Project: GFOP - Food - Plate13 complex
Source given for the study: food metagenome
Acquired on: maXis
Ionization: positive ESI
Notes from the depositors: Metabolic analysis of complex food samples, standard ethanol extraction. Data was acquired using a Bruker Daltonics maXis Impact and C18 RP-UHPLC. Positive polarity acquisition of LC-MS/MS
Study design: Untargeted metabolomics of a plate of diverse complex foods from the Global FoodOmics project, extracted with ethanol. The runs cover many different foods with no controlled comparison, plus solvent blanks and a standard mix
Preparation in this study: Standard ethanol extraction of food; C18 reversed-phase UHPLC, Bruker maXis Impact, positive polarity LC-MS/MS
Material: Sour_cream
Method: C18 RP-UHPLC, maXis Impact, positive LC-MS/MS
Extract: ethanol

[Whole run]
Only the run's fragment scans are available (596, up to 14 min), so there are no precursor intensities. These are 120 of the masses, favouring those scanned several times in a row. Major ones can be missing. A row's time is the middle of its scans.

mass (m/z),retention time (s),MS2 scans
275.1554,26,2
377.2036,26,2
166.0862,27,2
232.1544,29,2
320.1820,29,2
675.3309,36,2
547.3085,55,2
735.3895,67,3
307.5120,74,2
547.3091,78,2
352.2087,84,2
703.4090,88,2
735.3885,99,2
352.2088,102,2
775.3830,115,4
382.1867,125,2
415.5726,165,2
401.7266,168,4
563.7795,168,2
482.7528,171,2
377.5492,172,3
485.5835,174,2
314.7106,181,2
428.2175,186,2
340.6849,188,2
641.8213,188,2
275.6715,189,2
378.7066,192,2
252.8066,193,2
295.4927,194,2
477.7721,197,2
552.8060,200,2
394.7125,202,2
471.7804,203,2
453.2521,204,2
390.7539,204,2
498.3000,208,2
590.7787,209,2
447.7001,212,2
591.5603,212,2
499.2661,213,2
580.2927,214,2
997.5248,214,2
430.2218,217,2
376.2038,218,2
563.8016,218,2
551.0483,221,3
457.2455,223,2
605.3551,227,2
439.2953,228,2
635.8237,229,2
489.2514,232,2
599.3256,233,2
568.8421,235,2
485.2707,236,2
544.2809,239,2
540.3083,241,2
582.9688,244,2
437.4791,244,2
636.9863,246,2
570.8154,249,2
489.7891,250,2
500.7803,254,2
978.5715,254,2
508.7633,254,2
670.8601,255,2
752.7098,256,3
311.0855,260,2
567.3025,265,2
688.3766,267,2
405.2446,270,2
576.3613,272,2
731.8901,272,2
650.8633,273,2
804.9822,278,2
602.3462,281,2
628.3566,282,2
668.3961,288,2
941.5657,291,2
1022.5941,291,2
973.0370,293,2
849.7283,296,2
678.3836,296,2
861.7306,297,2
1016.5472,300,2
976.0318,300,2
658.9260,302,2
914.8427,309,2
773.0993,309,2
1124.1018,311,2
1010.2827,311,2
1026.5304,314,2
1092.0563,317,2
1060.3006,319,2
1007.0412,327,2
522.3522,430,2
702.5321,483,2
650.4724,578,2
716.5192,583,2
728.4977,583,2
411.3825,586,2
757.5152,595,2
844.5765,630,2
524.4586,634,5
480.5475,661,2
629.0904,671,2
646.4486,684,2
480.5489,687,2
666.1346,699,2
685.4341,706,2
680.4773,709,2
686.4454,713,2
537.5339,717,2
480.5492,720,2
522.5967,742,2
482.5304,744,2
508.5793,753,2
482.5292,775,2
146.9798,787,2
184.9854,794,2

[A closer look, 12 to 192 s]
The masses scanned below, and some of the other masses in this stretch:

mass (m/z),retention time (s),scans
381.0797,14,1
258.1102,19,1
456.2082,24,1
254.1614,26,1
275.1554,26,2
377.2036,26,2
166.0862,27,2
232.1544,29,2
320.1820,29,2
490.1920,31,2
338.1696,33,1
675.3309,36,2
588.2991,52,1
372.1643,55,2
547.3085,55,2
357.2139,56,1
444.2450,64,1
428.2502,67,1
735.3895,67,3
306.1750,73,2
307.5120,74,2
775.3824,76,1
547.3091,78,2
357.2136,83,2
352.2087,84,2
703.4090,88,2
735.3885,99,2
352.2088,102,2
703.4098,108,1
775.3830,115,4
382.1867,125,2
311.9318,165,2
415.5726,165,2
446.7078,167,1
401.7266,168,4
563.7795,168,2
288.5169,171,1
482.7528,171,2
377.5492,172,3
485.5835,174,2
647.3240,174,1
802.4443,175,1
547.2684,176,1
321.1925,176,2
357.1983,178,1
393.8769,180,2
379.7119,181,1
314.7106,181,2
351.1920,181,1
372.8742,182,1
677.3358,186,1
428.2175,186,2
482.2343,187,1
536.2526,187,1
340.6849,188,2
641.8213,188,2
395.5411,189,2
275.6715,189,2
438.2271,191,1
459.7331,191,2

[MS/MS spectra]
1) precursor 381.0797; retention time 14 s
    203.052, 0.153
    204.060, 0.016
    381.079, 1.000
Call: Tentative composition C15H18NaO10+. Confidence 0.57.

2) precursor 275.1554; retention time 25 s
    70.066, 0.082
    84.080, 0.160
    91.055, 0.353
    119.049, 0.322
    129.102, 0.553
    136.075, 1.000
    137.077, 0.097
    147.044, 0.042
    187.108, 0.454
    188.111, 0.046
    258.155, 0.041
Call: Fragments with one fitting formula: 84.080 C5H10N+, 70.066 C4H8N+. Commonly read as 84.080 (lysine or pipecolate immonium), though other structures fit.

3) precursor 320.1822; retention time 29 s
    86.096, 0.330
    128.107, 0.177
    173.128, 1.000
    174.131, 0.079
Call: Likely formula C13H25N3O6 ([M+H]+, ion C13H26N3O6+). Confidence 0.97. Class: Polypeptides.
Peak assignments:
86.096 C5H12N+
128.107 C7H14NO+
173.128 C8H17N2O2+

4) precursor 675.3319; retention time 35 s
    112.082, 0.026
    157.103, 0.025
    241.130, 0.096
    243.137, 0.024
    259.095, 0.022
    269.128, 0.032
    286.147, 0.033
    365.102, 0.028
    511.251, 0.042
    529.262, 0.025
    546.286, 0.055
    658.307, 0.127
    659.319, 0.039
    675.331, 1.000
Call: Neutral losses: NH3 to 658.307, C5H7NO3 to 546.286. Ranked ion formulas (unconfirmed): C35H48N4NaO8+ 0.17.

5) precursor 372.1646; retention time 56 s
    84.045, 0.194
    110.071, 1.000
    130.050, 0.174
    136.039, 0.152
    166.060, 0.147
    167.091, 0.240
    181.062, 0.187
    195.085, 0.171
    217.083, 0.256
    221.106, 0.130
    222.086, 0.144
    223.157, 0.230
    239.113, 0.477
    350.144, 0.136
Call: Fragments with one fitting formula: 84.045 C4H6NO+. Commonly read as 84.045 (glutamate or glutamine fragment), though other structures fit.

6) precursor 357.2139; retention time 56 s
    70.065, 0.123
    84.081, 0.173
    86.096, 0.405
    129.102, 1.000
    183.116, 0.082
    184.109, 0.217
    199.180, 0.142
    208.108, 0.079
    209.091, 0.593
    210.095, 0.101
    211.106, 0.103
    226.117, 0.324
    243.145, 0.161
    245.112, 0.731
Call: Tentative composition C16H29N4O5+. Confidence 0.70.
Peak assignments:
70.065 C4H8N+
84.081 C5H10N+
86.096 C5H12N+
129.102 C6H13N2O+
183.116 C14H15+
199.180 C11H23N2O+
209.091 C10H13N2O3+
211.106 C10H15N2O3+
226.117 C10H16N3O3+
245.112 C10H17N2O5+

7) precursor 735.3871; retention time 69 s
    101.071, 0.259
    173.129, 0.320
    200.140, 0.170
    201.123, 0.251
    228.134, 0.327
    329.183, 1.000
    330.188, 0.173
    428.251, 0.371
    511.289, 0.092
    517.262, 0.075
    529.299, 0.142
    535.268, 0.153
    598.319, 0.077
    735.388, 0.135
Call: Tentative composition C30H55N8O13+. Confidence 0.65.
Peak assignments:
101.071 C4H9N2O+
173.129 C8H17N2O2+
201.123 C9H17N2O3+
228.134 C10H18N3O3+
735.388 C30H55N8O13+ precursor

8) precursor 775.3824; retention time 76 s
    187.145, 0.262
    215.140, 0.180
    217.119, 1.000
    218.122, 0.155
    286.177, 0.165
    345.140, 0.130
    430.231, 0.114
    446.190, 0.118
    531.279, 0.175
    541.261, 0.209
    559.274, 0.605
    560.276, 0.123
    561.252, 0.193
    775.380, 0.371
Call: Likely formula C32H54N8O14 ([M+H]+, ion C32H55N8O14+). Confidence 0.70.
Peak assignments:
187.145 C9H19N2O2+
775.380 C32H55N8O14+ precursor

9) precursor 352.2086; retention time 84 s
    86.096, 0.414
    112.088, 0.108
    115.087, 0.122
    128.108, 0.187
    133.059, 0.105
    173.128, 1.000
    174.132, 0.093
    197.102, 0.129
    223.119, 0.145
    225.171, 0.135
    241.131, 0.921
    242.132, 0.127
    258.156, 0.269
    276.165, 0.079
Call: Fragments with one fitting formula: 115.087 C5H11N2O+, 86.096 C5H12N+. Commonly read as 86.096 (leucine or isoleucine immonium), though other structures fit.

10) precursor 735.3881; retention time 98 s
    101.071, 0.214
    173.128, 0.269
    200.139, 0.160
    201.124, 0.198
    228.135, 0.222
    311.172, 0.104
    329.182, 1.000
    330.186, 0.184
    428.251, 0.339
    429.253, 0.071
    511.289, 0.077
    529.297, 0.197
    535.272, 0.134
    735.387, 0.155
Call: Tentative composition C30H55N8O13+. Confidence 0.65.
Peak assignments:
101.071 C4H9N2O+
173.128 C8H17N2O2+
200.139 C9H18N3O2+
735.387 C30H55N8O13+ precursor

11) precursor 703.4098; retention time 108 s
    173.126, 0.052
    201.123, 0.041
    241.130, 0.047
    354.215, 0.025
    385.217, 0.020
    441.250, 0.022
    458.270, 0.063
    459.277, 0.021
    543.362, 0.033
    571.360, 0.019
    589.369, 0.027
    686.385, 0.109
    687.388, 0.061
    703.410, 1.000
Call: Neutral losses: NH3 to 686.385. Ranked ion formulas (unconfirmed): C33H59N4O12+ 0.36; C45H55N2O5+ 0.14.

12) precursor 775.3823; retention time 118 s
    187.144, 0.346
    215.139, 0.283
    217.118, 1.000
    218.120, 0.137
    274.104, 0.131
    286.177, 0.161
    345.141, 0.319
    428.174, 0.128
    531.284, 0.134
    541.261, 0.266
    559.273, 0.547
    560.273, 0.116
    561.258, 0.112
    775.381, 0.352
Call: Likely formula C32H54N8O14 ([M+H]+, ion C32H55N8O14+). Confidence 0.70.
Peak assignments:
187.144 C9H19N2O2+
215.139 C10H19N2O3+
775.381 C32H55N8O14+ precursor

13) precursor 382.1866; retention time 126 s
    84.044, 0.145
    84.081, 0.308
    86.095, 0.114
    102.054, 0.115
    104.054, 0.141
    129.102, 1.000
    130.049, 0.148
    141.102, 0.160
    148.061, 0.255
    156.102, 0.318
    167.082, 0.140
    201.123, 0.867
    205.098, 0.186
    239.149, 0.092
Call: Fragments with one fitting formula: 102.054 C4H8NO2+, 86.095 C5H12N+, 84.081 C5H10N+. Commonly read as 84.081 (lysine or pipecolate immonium), though other structures fit.

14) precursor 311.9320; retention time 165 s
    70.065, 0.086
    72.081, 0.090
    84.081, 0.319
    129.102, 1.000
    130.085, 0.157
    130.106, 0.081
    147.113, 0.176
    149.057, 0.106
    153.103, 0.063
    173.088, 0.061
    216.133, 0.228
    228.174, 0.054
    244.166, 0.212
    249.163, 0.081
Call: Fragments with one fitting formula: 84.081 C5H10N+, 72.081 C4H10N+, 70.065 C4H8N+. Commonly read as 84.081 (lysine or pipecolate immonium), though other structures fit.

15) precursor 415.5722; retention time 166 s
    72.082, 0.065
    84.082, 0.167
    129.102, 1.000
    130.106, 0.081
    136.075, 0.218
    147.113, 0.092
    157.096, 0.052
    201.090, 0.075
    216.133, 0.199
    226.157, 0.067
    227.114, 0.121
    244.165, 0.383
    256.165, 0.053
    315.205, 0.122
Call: Fragments with one fitting formula: 84.082 C5H10N+, 72.082 C4H10N+. Commonly read as 84.082 (lysine or pipecolate immonium), though other structures fit.

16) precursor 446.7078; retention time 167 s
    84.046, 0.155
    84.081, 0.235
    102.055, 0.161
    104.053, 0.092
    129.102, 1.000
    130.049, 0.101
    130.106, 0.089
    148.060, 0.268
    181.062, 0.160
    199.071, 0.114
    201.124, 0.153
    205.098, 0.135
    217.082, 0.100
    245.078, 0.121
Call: Fragments with one fitting formula: 102.055 C4H8NO2+, 84.081 C5H10N+. Commonly read as 84.081 (lysine or pipecolate immonium), though other structures fit.

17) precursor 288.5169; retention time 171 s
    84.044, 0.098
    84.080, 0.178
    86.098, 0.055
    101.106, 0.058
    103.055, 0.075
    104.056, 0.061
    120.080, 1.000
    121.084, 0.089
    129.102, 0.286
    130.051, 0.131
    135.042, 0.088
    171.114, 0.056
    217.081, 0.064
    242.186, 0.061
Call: Fragments with one fitting formula: 84.080 C5H10N+. Commonly read as 84.080 (lysine or pipecolate immonium), though other structures fit.

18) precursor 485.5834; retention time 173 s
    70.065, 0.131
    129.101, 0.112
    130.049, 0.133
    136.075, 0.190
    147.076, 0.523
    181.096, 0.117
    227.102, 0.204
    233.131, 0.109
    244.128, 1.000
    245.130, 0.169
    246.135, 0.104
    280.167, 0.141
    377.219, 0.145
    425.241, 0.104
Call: Fragments with one fitting formula: 70.065 C4H8N+.

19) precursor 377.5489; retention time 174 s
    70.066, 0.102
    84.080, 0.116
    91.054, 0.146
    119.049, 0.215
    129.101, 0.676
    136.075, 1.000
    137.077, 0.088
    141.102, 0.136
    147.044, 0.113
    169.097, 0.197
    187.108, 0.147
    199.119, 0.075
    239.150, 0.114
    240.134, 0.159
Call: Fragments with one fitting formula: 84.080 C5H10N+, 70.066 C4H8N+.

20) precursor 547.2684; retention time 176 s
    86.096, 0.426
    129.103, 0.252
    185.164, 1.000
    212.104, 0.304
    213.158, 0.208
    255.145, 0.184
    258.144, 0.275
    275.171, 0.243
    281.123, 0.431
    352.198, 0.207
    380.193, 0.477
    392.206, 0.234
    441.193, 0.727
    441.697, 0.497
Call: Fragments with one fitting formula: 86.096 C5H12N+.

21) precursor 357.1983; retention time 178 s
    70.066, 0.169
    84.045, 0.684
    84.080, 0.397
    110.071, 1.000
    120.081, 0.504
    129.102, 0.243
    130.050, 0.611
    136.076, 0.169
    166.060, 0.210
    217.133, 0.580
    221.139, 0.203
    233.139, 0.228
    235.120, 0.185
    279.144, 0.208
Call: Fragments with one fitting formula: 84.080 C5H10N+, 84.045 C4H6NO+, 70.066 C4H8N+. Commonly read as 84.080 (lysine or pipecolate immonium), 84.045 (glutamate or glutamine fragment), 70.066 (proline immonium), though other structures fit.

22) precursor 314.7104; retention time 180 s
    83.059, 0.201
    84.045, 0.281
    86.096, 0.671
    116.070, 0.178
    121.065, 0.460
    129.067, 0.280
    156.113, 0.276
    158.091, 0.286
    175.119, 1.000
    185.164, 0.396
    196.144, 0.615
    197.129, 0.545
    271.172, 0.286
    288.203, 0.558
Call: Fragments with one fitting formula: 86.096 C5H12N+, 84.045 C4H6NO+. Commonly read as 86.096 (leucine or isoleucine immonium), 84.045 (glutamate or glutamine fragment), though other structures fit.

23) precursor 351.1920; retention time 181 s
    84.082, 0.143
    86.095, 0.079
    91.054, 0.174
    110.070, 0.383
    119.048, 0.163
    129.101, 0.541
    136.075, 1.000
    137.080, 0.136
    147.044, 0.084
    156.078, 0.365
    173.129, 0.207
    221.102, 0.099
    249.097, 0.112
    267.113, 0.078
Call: Tentative composition C18H27N2O5+. Confidence 0.67. Class: Carboxylic acids and derivatives.
Peak assignments:
84.082 C5H10N+
86.095 C5H12N+
91.054 C7H7+
119.048 C8H7O+
129.101 C6H13N2O+
136.075 C8H10NO+
147.044 C9H7O2+
173.129 C8H17N2O2+
267.113 C16H15N2O2+

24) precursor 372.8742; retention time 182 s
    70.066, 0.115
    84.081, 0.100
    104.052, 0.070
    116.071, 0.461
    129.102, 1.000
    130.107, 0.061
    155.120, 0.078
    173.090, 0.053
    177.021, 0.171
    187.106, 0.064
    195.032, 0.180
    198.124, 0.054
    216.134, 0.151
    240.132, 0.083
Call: Fragments with one fitting formula: 116.071 C5H10NO2+, 84.081 C5H10N+, 70.066 C4H8N+.

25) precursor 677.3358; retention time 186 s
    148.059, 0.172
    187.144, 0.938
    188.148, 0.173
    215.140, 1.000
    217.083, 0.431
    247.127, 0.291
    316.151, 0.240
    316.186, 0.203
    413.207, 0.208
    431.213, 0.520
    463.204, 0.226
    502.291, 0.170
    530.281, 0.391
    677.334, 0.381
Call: Ranked ion formulas (unconfirmed): C37H49N4O6S+ 0.08.

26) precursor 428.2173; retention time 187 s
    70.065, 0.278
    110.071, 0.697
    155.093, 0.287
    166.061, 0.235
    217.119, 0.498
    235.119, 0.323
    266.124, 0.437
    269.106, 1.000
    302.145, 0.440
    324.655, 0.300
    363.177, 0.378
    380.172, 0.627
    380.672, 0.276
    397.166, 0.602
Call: Fragments with one fitting formula: 70.065 C4H8N+. Commonly read as 70.065 (proline immonium), though other structures fit. Ranked ion formulas (unconfirmed): C23H30N3O5+ 0.16.

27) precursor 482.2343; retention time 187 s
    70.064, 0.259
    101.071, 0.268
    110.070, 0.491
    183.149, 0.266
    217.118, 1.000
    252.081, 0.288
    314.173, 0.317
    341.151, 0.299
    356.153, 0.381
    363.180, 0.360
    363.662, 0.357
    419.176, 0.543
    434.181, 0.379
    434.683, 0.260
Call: Fragments with one fitting formula: 101.071 C4H9N2O+, 70.064 C4H8N+. Commonly read as 70.064 (proline immonium), though other structures fit.

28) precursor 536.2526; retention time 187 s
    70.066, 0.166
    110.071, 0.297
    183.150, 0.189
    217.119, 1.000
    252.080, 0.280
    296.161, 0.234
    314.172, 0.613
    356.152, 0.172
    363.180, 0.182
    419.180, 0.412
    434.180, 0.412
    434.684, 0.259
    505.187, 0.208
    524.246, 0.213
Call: Fragments with one fitting formula: 70.066 C4H8N+. Commonly read as 70.066 (proline immonium), though other structures fit.

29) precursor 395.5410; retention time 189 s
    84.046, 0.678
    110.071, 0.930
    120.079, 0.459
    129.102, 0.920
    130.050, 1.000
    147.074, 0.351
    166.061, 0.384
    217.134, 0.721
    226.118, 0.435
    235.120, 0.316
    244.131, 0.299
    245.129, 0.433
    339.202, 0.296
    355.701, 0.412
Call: Fragments with one fitting formula: 84.046 C4H6NO+. Commonly read as 84.046 (glutamate or glutamine fragment), though other structures fit.

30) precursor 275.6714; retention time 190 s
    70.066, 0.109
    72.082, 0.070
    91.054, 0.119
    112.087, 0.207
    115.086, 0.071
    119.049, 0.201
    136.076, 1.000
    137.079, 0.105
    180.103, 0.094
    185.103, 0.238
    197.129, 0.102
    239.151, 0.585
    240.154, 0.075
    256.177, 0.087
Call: Fragments with one fitting formula: 72.082 C4H10N+, 70.066 C4H8N+.

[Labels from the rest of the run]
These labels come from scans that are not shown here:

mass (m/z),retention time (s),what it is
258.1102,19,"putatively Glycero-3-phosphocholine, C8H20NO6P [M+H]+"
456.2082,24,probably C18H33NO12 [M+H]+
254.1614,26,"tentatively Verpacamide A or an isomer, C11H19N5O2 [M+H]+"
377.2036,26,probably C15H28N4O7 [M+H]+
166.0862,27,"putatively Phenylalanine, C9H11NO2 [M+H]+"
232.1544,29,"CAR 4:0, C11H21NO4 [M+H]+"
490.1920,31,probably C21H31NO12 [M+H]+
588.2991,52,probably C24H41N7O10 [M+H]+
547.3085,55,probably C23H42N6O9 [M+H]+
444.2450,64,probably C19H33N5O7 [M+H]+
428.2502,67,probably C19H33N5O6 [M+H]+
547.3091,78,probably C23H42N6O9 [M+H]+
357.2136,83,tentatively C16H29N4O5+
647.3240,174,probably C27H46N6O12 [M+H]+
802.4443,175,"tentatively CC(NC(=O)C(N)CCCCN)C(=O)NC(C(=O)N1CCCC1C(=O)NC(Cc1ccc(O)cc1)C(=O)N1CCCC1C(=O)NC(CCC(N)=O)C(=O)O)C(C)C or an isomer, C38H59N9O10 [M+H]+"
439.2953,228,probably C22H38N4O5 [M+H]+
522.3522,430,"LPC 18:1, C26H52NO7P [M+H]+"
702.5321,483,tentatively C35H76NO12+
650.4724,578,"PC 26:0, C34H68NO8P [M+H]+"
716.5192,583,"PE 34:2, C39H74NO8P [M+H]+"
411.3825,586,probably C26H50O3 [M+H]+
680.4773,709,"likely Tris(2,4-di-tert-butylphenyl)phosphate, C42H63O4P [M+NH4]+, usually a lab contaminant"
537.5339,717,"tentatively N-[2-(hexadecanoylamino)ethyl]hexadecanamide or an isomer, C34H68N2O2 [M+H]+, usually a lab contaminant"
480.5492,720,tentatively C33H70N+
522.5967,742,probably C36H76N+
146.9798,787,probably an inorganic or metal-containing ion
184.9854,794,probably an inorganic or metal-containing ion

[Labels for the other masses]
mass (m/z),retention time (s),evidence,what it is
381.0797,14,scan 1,tentatively C15H18NaO10+
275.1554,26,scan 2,not assigned
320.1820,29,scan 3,probably C13H25N3O6 [M+H]+
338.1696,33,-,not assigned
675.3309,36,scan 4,not assigned
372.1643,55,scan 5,not assigned
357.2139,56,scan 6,tentatively C16H29N4O5+
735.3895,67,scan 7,tentatively C30H55N8O13+
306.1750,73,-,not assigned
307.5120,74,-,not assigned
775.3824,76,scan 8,probably C32H54N8O14 [M+H]+
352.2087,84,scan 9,not assigned
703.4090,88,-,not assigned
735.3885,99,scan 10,tentatively C30H55N8O13+
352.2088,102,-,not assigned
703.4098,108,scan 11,not assigned
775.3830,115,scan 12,probably C32H54N8O14 [M+H]+
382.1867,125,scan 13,not assigned
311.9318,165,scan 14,not assigned
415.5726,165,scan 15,not assigned
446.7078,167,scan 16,not assigned
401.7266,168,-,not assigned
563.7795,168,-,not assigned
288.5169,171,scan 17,not assigned
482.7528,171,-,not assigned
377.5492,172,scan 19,not assigned
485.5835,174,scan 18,not assigned
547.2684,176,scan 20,not assigned
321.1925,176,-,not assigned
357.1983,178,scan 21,not assigned
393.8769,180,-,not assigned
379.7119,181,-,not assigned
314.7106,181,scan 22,not assigned
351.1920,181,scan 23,tentatively C18H27N2O5+
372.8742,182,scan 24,not assigned
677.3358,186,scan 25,not assigned
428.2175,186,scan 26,not assigned
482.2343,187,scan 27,not assigned
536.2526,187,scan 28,not assigned
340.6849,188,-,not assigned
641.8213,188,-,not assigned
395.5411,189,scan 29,not assigned
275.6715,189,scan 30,not assigned
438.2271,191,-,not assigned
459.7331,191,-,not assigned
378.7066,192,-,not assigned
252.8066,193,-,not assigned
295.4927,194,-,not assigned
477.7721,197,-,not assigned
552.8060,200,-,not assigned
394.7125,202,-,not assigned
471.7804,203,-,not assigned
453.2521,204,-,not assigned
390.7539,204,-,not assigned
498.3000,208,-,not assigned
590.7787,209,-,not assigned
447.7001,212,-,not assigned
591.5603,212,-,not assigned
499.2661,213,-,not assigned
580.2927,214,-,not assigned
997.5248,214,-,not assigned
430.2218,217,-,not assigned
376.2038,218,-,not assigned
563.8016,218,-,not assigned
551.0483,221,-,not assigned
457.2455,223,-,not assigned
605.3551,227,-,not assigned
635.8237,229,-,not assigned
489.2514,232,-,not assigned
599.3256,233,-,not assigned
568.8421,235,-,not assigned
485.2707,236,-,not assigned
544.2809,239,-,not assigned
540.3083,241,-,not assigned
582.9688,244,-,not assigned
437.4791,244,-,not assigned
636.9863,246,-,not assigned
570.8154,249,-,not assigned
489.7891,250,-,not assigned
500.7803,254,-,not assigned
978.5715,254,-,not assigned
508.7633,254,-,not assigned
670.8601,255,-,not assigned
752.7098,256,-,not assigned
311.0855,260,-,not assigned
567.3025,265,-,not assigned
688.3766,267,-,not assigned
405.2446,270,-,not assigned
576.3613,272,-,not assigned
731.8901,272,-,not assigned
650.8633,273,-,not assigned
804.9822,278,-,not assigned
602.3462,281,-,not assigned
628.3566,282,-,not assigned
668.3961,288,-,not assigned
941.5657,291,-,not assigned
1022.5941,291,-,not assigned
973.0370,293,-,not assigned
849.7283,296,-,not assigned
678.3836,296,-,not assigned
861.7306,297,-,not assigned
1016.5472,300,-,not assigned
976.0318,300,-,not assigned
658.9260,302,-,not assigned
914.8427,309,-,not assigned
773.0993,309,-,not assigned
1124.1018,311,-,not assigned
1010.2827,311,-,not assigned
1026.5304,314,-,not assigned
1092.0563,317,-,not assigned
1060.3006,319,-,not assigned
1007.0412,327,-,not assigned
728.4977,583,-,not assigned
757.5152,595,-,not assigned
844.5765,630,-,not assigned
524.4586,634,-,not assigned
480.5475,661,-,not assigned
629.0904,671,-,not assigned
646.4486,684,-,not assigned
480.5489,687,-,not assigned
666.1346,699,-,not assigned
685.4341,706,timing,"probably [M+Na]+ of the molecule that gives 680.4773 (likely Tris(2,4-di-tert-butylphenyl)phosphate), usually a lab contaminant"
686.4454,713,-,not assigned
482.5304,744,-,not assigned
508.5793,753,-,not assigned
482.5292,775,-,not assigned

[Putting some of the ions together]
- At 709 s, 2 masses probably come from one molecule, likely Tris(2,4-di-tert-butylphenyl)phosphate (C42H63O4P), usually a lab contaminant: 680.4773 [M+NH4]+ and 685.4341 [M+Na]+.